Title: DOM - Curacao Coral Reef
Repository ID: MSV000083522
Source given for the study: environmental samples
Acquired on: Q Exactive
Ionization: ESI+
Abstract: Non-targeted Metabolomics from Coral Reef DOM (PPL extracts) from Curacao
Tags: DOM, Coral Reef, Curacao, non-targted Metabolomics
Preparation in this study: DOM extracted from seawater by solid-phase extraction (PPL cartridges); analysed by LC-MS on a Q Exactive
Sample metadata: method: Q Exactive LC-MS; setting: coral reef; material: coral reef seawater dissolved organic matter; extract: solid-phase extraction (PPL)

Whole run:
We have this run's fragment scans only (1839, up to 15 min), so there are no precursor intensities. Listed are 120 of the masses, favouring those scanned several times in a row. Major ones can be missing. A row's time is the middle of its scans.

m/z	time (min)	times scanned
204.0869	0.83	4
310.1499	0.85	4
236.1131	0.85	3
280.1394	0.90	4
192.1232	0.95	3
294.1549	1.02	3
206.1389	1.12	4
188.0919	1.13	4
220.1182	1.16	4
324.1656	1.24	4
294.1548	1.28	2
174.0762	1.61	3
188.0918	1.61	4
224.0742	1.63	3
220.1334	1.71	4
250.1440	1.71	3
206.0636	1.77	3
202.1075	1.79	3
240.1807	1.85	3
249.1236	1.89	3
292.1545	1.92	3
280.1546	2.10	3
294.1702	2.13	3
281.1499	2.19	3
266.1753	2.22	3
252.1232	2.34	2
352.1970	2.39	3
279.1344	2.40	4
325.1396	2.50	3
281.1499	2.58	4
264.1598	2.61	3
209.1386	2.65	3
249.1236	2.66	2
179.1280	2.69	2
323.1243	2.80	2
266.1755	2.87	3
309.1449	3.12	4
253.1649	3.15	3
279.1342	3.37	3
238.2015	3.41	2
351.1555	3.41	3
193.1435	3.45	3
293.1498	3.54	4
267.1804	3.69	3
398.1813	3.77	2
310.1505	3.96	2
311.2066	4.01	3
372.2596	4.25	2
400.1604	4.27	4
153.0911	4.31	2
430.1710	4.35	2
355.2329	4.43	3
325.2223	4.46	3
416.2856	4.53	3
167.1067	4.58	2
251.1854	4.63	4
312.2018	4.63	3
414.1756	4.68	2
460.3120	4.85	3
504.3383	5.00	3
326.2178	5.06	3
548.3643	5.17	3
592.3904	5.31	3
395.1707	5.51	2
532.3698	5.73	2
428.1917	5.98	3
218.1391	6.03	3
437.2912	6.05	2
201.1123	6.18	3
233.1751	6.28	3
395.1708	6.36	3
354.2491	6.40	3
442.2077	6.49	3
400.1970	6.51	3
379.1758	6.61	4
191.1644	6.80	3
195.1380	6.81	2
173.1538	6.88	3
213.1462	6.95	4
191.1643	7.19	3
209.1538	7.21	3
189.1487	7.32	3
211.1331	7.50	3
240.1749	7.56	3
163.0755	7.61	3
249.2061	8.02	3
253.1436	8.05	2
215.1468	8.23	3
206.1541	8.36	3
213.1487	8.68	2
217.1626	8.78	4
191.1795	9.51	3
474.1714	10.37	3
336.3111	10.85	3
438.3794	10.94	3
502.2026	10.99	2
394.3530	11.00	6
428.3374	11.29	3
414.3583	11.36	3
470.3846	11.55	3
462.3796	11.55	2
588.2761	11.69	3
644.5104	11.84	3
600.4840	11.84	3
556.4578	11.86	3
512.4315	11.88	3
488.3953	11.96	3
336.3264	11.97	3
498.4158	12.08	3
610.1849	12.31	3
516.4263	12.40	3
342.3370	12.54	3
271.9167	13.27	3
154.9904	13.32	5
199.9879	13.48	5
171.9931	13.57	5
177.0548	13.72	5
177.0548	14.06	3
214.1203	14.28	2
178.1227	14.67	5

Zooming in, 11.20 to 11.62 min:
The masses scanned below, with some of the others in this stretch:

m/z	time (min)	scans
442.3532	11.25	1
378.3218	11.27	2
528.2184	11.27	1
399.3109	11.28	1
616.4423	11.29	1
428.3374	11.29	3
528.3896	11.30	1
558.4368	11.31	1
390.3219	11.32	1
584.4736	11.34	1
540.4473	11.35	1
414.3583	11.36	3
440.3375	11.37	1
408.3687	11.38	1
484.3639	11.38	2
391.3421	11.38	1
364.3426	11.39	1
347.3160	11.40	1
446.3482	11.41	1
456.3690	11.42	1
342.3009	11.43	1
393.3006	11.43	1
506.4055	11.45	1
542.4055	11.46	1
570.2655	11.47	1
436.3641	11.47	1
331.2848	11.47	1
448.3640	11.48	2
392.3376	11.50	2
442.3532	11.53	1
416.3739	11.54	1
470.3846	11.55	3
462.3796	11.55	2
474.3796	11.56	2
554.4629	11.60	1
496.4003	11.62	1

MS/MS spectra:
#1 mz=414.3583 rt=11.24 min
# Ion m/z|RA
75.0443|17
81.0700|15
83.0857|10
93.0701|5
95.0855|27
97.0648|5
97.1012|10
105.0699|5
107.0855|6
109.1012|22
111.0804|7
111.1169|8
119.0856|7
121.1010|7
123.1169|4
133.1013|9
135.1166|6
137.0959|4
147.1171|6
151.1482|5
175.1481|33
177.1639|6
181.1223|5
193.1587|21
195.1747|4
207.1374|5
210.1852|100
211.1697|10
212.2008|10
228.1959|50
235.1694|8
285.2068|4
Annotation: Best ion formula, uncertain: C24H48NO4+.
Peak formulas, by exact mass:
  m/z 75.0443 C3H7O2+
  m/z 81.0700 C6H9+
  m/z 83.0857 C6H11+
  m/z 93.0701 C7H9+
  m/z 95.0855 C7H11+
  m/z 97.0648 C6H9O+
  m/z 97.1012 C7H13+
  m/z 105.0699 C8H9+
  m/z 107.0855 C8H11+
  m/z 109.1012 C8H13+
  m/z 111.0804 C7H11O+
  m/z 111.1169 C8H15+
  m/z 119.0856 C9H11+
  m/z 121.1010 C9H13+
  m/z 123.1169 C9H15+
  m/z 133.1013 C10H13+
  m/z 135.1166 C10H15+
  m/z 137.0959 C9H13O+
  m/z 147.1171 C11H15+
  m/z 151.1482 C11H19+
  m/z 175.1481 C13H19+
  m/z 177.1639 C13H21+
  m/z 181.1223 C11H17O2+
  m/z 193.1587 C13H21O+
  m/z 195.1747 C13H23O+
  m/z 207.1374 C13H19O2+
  m/z 210.1852 C13H24NO+
  m/z 211.1697 C13H23O2+
  m/z 212.2008 C13H26NO+
  m/z 228.1959 C13H26NO2+
  m/z 285.2068 C16H29O4+

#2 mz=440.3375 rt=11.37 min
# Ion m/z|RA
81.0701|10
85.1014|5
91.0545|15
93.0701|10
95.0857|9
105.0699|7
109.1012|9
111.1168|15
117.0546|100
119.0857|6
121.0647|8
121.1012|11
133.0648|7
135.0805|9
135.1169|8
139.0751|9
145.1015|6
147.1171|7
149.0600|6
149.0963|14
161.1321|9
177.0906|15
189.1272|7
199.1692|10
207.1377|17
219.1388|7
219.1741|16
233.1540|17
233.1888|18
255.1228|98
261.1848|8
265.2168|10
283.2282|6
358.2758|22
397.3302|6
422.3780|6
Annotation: Best ion formula, uncertain: C25H46NO5+.
Peak formulas, by exact mass:
  m/z 81.0701 C6H9+
  m/z 85.1014 C6H13+
  m/z 91.0545 C7H7+
  m/z 93.0701 C7H9+
  m/z 95.0857 C7H11+
  m/z 105.0699 C8H9+
  m/z 109.1012 C8H13+
  m/z 111.1168 C8H15+
  m/z 117.0546 C5H9O3+
  m/z 119.0857 C9H11+
  m/z 121.0647 C8H9O+
  m/z 121.1012 C9H13+
  m/z 133.0648 C9H9O+
  m/z 135.0805 C9H11O+
  m/z 135.1169 C10H15+
  m/z 139.0751 C8H11O2+
  m/z 145.1015 C11H13+
  m/z 147.1171 C11H15+
  m/z 149.0600 C9H9O2+
  m/z 149.0963 C10H13O+
  m/z 161.1321 C12H17+
  m/z 177.0906 C11H13O2+
  m/z 189.1272 C13H17O+
  m/z 199.1692 C12H23O2+
  m/z 207.1377 C13H19O2+
  m/z 219.1388 C14H19O2+
  m/z 219.1741 C15H23O+
  m/z 233.1540 C15H21O2+
  m/z 255.1228 C13H19O5+
  m/z 265.2168 C17H29O2+
  m/z 397.3302 C24H45O4+

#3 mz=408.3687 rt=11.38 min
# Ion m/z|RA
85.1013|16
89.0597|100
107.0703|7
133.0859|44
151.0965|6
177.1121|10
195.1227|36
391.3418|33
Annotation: Tentatively 2-[2-[2-(2-tetradecoxyethoxy)ethoxy]ethoxy]ethanol, CCCCCCCCCCCCCCOCCOCCOCCOCCO or a related isomer (C22H46O5, [M+NH4]+). Likely class: Organooxygen compounds.
Peak formulas, by exact mass:
  m/z 85.1013 C6H13+
  m/z 107.0703 C4H11O3+
  m/z 151.0965 C6H15O4+
  m/z 195.1227 C8H19O5+
  m/z 391.3418 C22H47O5+

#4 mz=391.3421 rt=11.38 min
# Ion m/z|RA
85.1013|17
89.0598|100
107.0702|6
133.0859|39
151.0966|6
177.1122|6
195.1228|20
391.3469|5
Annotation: Comes out with scan 3, and together they fit one molecule, C22H46O5, as [M+NH4]+ there and [M+H]+ here. That would make the ion C22H47O5+.
Peak formulas, by exact mass:
  m/z 85.1013 C6H13+
  m/z 107.0702 C4H11O3+
  m/z 151.0966 C6H15O4+
  m/z 195.1228 C8H19O5+

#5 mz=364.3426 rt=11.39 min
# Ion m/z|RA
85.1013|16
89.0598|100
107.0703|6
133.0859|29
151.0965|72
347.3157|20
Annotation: Tentatively 2-[2-(2-tetradecoxyethoxy)ethoxy]ethanol, CCCCCCCCCCCCCCOCCOCCOCCO or a related isomer (C20H42O4, [M+NH4]+).
Peak formulas, by exact mass:
  m/z 85.1013 C6H13+
  m/z 107.0703 C4H11O3+
  m/z 151.0965 C6H15O4+
  m/z 347.3157 C20H43O4+

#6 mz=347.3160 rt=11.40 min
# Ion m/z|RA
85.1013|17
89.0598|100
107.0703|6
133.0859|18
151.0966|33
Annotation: Elutes with scan 5, and together they fit one molecule, C20H42O4, as [M+NH4]+ there and [M+H]+ here. The ion is then C20H43O4+.
Peak formulas, by exact mass:
  m/z 85.1013 C6H13+
  m/z 107.0703 C4H11O3+
  m/z 151.0966 C6H15O4+

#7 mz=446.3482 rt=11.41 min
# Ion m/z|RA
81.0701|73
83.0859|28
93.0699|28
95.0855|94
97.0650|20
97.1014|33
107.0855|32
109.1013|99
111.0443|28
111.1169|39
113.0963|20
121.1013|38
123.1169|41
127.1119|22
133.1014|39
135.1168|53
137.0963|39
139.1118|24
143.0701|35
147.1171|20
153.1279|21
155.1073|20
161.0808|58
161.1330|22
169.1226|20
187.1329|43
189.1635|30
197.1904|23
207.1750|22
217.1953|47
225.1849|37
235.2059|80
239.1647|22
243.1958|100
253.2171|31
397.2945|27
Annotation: Best ion formula, uncertain: C24H48NO6+.
Peak formulas, by exact mass:
  m/z 81.0701 C6H9+
  m/z 83.0859 C6H11+
  m/z 93.0699 C7H9+
  m/z 95.0855 C7H11+
  m/z 97.0650 C6H9O+
  m/z 97.1014 C7H13+
  m/z 107.0855 C8H11+
  m/z 109.1013 C8H13+
  m/z 111.0443 C6H7O2+
  m/z 111.1169 C8H15+
  m/z 113.0963 C7H13O+
  m/z 121.1013 C9H13+
  m/z 123.1169 C9H15+
  m/z 127.1119 C8H15O+
  m/z 133.1014 C10H13+
  m/z 135.1168 C10H15+
  m/z 137.0963 C9H13O+
  m/z 139.1118 C9H15O+
  m/z 143.0701 C7H11O3+
  m/z 147.1171 C11H15+
  m/z 153.1279 C10H17O+
  m/z 155.1073 C9H15O2+
  m/z 161.0808 C7H13O4+
  m/z 161.1330 C12H17+
  m/z 169.1226 C10H17O2+
  m/z 187.1329 C10H19O3+
  m/z 189.1635 C14H21+
  m/z 197.1904 C13H25O+
  m/z 207.1750 C14H23O+
  m/z 217.1953 C16H25+
  m/z 225.1849 C14H25O2+
  m/z 235.2059 C16H27O+
  m/z 239.1647 C14H23O3+
  m/z 243.1958 C14H27O3+
  m/z 253.2171 C16H29O2+
  m/z 397.2945 C23H41O5+
Possible structures for C24H44O6 [M+NH4]+ (probability):
  Sorbitan monooleate, CCCCCCCCC=CCCCCCCCC(=O)OCC(O)C1OCC(O)C1O: 0.23
  other: 0.77

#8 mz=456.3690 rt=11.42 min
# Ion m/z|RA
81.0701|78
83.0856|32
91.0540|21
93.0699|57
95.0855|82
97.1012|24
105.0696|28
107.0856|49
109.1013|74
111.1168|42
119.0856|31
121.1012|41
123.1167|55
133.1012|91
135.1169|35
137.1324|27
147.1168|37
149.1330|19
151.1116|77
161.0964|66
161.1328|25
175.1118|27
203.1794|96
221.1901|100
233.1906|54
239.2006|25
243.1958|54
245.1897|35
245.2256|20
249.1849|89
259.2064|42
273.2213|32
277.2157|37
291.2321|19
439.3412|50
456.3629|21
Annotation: Best ion formula, uncertain: C26H50NO5+. Another ion of the same compound would help confirm this.
Peak formulas, by exact mass:
  m/z 81.0701 C6H9+
  m/z 83.0856 C6H11+
  m/z 91.0540 C7H7+
  m/z 93.0699 C7H9+
  m/z 95.0855 C7H11+
  m/z 97.1012 C7H13+
  m/z 105.0696 C8H9+
  m/z 107.0856 C8H11+
  m/z 109.1013 C8H13+
  m/z 111.1168 C8H15+
  m/z 119.0856 C9H11+
  m/z 121.1012 C9H13+
  m/z 123.1167 C9H15+
  m/z 133.1012 C10H13+
  m/z 135.1169 C10H15+
  m/z 137.1324 C10H17+
  m/z 147.1168 C11H15+
  m/z 149.1330 C11H17+
  m/z 151.1116 C10H15O+
  m/z 161.0964 C11H13O+
  m/z 161.1328 C12H17+
  m/z 175.1118 C12H15O+
  m/z 203.1794 C15H23+
  m/z 221.1901 C15H25O+
  m/z 233.1906 C16H25O+
  m/z 239.2006 C15H27O2+
  m/z 243.1958 C14H27O3+
  m/z 245.1897 C17H25O+
  m/z 245.2256 C18H29+
  m/z 249.1849 C16H25O2+
  m/z 439.3412 C26H47O5+

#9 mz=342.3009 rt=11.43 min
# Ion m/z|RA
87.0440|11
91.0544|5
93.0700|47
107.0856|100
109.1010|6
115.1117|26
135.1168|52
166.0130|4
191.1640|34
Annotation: Best ion formula, uncertain: C20H40NO3+.
Peak formulas, by exact mass:
  m/z 87.0440 C4H7O2+
  m/z 91.0544 C7H7+
  m/z 93.0700 C7H9+
  m/z 107.0856 C8H11+
  m/z 109.1010 C8H13+
  m/z 115.1117 C7H15O+
  m/z 135.1168 C10H15+
  m/z 191.1640 C10H23O3+

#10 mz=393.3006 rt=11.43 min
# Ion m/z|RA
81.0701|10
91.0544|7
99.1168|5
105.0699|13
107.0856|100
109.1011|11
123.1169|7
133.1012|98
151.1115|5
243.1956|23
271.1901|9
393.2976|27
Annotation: Ion formula C24H41O4+; adduct and structure open.
Peak formulas, by exact mass:
  m/z 81.0701 C6H9+
  m/z 91.0544 C7H7+
  m/z 99.1168 C7H15+
  m/z 105.0699 C8H9+
  m/z 107.0856 C8H11+
  m/z 109.1011 C8H13+
  m/z 123.1169 C9H15+
  m/z 133.1012 C10H13+
  m/z 151.1115 C10H15O+
  m/z 243.1956 C14H27O3+
  m/z 271.1901 C15H27O4+
  m/z 393.2976 precursor

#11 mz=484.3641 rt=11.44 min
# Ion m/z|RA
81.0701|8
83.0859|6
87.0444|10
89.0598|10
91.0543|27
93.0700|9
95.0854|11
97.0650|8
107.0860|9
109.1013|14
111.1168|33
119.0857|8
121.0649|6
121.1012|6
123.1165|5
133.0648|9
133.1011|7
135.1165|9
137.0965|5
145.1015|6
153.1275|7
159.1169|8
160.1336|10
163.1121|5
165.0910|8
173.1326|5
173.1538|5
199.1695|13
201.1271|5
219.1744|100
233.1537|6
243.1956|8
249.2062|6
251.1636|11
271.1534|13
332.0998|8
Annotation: Best ion formula, uncertain: C27H50NO6+.
Peak formulas, by exact mass:
  m/z 81.0701 C6H9+
  m/z 83.0859 C6H11+
  m/z 87.0444 C4H7O2+
  m/z 91.0543 C7H7+
  m/z 93.0700 C7H9+
  m/z 95.0854 C7H11+
  m/z 97.0650 C6H9O+
  m/z 107.0860 C8H11+
  m/z 109.1013 C8H13+
  m/z 111.1168 C8H15+
  m/z 119.0857 C9H11+
  m/z 121.0649 C8H9O+
  m/z 121.1012 C9H13+
  m/z 123.1165 C9H15+
  m/z 133.0648 C9H9O+
  m/z 133.1011 C10H13+
  m/z 135.1165 C10H15+
  m/z 137.0965 C9H13O+
  m/z 145.1015 C11H13+
  m/z 153.1275 C10H17O+
  m/z 159.1169 C12H15+
  m/z 160.1336 C8H18NO2+
  m/z 163.1121 C11H15O+
  m/z 165.0910 C10H13O2+
  m/z 173.1326 C13H17+
  m/z 173.1538 C10H21O2+
  m/z 199.1695 C12H23O2+
  m/z 201.1271 C14H17O+
  m/z 219.1744 C15H23O+
  m/z 233.1537 C15H21O2+
  m/z 243.1956 C14H27O3+
  m/z 249.2062 C13H29O4+
  m/z 251.1636 C15H23O3+
  m/z 271.1534 C14H23O5+

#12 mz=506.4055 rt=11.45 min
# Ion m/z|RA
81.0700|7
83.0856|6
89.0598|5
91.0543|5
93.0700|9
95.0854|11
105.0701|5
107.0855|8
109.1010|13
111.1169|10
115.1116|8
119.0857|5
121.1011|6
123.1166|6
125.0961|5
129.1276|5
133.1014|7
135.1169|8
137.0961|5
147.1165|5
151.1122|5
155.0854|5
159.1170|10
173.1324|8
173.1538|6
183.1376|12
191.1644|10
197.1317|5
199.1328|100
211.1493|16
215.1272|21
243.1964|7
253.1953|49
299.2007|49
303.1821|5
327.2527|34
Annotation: Best ion formula, uncertain: C27H56NO7+. A better scan would help confirm this.
Peak formulas, by exact mass:
  m/z 81.0700 C6H9+
  m/z 83.0856 C6H11+
  m/z 91.0543 C7H7+
  m/z 93.0700 C7H9+
  m/z 95.0854 C7H11+
  m/z 105.0701 C8H9+
  m/z 107.0855 C8H11+
  m/z 109.1010 C8H13+
  m/z 111.1169 C8H15+
  m/z 115.1116 C7H15O+
  m/z 119.0857 C9H11+
  m/z 121.1011 C9H13+
  m/z 123.1166 C9H15+
  m/z 125.0961 C8H13O+
  m/z 129.1276 C8H17O+
  m/z 133.1014 C10H13+
  m/z 135.1169 C10H15+
  m/z 137.0961 C9H13O+
  m/z 147.1165 C11H15+
  m/z 151.1122 C10H15O+
  m/z 155.0854 C12H11+
  m/z 159.1170 C12H15+
  m/z 173.1324 C13H17+
  m/z 173.1538 C10H21O2+
  m/z 183.1376 C11H19O2+
  m/z 191.1644 C10H23O3+
  m/z 197.1317 C15H17+
  m/z 199.1328 C11H19O3+
  m/z 215.1272 C11H19O4+
  m/z 243.1964 C14H27O3+
  m/z 253.1953 C19H25+

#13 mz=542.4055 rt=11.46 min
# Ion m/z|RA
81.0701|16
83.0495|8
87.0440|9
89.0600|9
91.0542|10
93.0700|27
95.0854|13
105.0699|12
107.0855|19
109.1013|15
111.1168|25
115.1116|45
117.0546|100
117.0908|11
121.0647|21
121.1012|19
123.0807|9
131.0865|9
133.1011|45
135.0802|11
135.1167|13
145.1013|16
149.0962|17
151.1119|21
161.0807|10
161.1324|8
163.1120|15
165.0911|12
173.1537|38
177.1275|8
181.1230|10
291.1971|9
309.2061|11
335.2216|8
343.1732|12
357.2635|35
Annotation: Best ion formula, uncertain: C30H56NO7+.
Peak formulas, by exact mass:
  m/z 81.0701 C6H9+
  m/z 83.0495 C5H7O+
  m/z 87.0440 C4H7O2+
  m/z 91.0542 C7H7+
  m/z 93.0700 C7H9+
  m/z 95.0854 C7H11+
  m/z 105.0699 C8H9+
  m/z 107.0855 C8H11+
  m/z 109.1013 C8H13+
  m/z 111.1168 C8H15+
  m/z 115.1116 C7H15O+
  m/z 117.0546 C5H9O3+
  m/z 117.0908 C6H13O2+
  m/z 121.0647 C8H9O+
  m/z 121.1012 C9H13+
  m/z 123.0807 C8H11O+
  m/z 131.0865 C10H11+
  m/z 133.1011 C10H13+
  m/z 135.0802 C9H11O+
  m/z 135.1167 C10H15+
  m/z 145.1013 C11H13+
  m/z 149.0962 C10H13O+
  m/z 151.1119 C10H15O+
  m/z 161.0807 C7H13O4+
  m/z 161.1324 C12H17+
  m/z 163.1120 C11H15O+
  m/z 165.0911 C10H13O2+
  m/z 173.1537 C10H21O2+
  m/z 177.1275 C12H17O+
  m/z 181.1230 C11H17O2+
  m/z 309.2061 C18H29O4+
  m/z 357.2635 C20H37O5+

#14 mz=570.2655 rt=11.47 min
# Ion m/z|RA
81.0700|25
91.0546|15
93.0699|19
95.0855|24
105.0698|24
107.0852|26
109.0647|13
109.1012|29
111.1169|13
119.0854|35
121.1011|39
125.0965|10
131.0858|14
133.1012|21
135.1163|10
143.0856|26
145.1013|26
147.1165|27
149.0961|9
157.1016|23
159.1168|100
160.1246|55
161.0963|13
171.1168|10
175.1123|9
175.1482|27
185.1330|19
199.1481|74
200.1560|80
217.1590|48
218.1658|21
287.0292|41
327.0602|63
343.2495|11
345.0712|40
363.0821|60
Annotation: Fragments with one fitting formula: 171.1168 C13H15+, 159.1168 C12H15+, 157.1016 C12H13+, 149.0961 C10H13O+, 147.1165 C11H15+, 145.1013 C11H13+, 143.0856 C11H11+, 135.1163 C10H15+, 133.1012 C10H13+, 131.0858 C10H11+, 125.0965 C8H13O+, 121.1011 C9H13+, 119.0854 C9H11+, 111.1169 C8H15+, 109.1012 C8H13+, 109.0647 C7H9O+, 107.0852 C8H11+, 105.0698 C8H9+, 95.0855 C7H11+, 93.0699 C7H9+, 91.0546 C7H7+, 81.0700 C6H9+.

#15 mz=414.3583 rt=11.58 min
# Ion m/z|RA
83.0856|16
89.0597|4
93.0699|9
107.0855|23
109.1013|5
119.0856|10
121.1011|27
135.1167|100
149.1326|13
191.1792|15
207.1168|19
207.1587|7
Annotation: Best ion formula, uncertain: C24H48NO4+.
Peak formulas, by exact mass:
  m/z 83.0856 C6H11+
  m/z 93.0699 C7H9+
  m/z 107.0855 C8H11+
  m/z 109.1013 C8H13+
  m/z 119.0856 C9H11+
  m/z 121.1011 C9H13+
  m/z 135.1167 C10H15+
  m/z 149.1326 C11H17+
  m/z 191.1792 C14H23+
  m/z 207.1587 C10H23O4+

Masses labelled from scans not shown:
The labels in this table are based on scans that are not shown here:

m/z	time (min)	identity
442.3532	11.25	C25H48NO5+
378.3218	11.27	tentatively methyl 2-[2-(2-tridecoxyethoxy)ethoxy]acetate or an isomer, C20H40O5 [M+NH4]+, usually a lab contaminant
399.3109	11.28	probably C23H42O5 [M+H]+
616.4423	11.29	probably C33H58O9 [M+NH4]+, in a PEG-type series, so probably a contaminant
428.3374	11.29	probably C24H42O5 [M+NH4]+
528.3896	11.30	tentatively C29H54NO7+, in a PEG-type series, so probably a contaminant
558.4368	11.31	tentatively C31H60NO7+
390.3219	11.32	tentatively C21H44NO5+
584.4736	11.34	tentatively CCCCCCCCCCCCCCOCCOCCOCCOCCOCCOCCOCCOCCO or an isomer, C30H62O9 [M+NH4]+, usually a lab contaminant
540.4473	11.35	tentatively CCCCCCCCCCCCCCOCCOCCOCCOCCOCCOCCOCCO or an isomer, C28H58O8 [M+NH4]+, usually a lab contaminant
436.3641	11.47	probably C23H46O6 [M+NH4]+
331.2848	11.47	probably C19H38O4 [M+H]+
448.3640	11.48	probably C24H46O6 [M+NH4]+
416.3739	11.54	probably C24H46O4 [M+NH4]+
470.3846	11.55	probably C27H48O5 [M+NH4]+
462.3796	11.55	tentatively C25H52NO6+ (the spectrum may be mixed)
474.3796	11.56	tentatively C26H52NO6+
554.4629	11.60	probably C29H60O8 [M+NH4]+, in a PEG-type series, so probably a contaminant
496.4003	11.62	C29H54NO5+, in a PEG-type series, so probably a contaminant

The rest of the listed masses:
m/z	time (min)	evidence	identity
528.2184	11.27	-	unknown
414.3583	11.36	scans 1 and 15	tentatively C24H48NO4+
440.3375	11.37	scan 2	tentatively C25H46NO5+, in a PEG-type series, so probably a contaminant
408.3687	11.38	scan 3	tentatively 2-[2-[2-(2-tetradecoxyethoxy)ethoxy]ethoxy]ethanol or an isomer, C22H46O5 [M+NH4]+, usually a lab contaminant
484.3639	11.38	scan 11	tentatively C27H50NO6+, in a PEG-type series, so probably a contaminant
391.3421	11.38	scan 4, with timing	probably [M+H]+ of the molecule that gives 408.3687 (C22H46O5), usually a lab contaminant
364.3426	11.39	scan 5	tentatively 2-[2-(2-tetradecoxyethoxy)ethoxy]ethanol or an isomer, C20H42O4 [M+NH4]+, usually a lab contaminant
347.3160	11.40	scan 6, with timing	probably [M+H]+ of the molecule that gives 364.3426 (tentatively 2-[2-(2-tetradecoxyethoxy)ethoxy]ethanol or an isomer), usually a lab contaminant
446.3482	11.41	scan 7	tentatively C24H48NO6+
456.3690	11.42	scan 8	tentatively C26H50NO5+, in a PEG-type series, so probably a contaminant
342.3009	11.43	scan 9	tentatively C20H40NO3+
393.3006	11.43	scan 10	C24H41O4+
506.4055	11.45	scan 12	tentatively C27H56NO7+
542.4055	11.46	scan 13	tentatively C30H56NO7+
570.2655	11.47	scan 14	unknown
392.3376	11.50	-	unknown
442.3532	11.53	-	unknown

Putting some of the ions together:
- At 11.38 min, 2 masses probably come from one molecule, tentatively 2-[2-[2-(2-tetradecoxyethoxy)ethoxy]ethoxy]ethanol or an isomer (C22H46O5), usually a lab contaminant: 408.3687 [M+NH4]+ and 391.3421 [M+H]+.
- At 11.39 min, 2 masses probably come from one molecule, tentatively 2-[2-(2-tetradecoxyethoxy)ethoxy]ethanol or an isomer (C20H42O4), usually a lab contaminant: 364.3426 [M+NH4]+ and 347.3160 [M+H]+.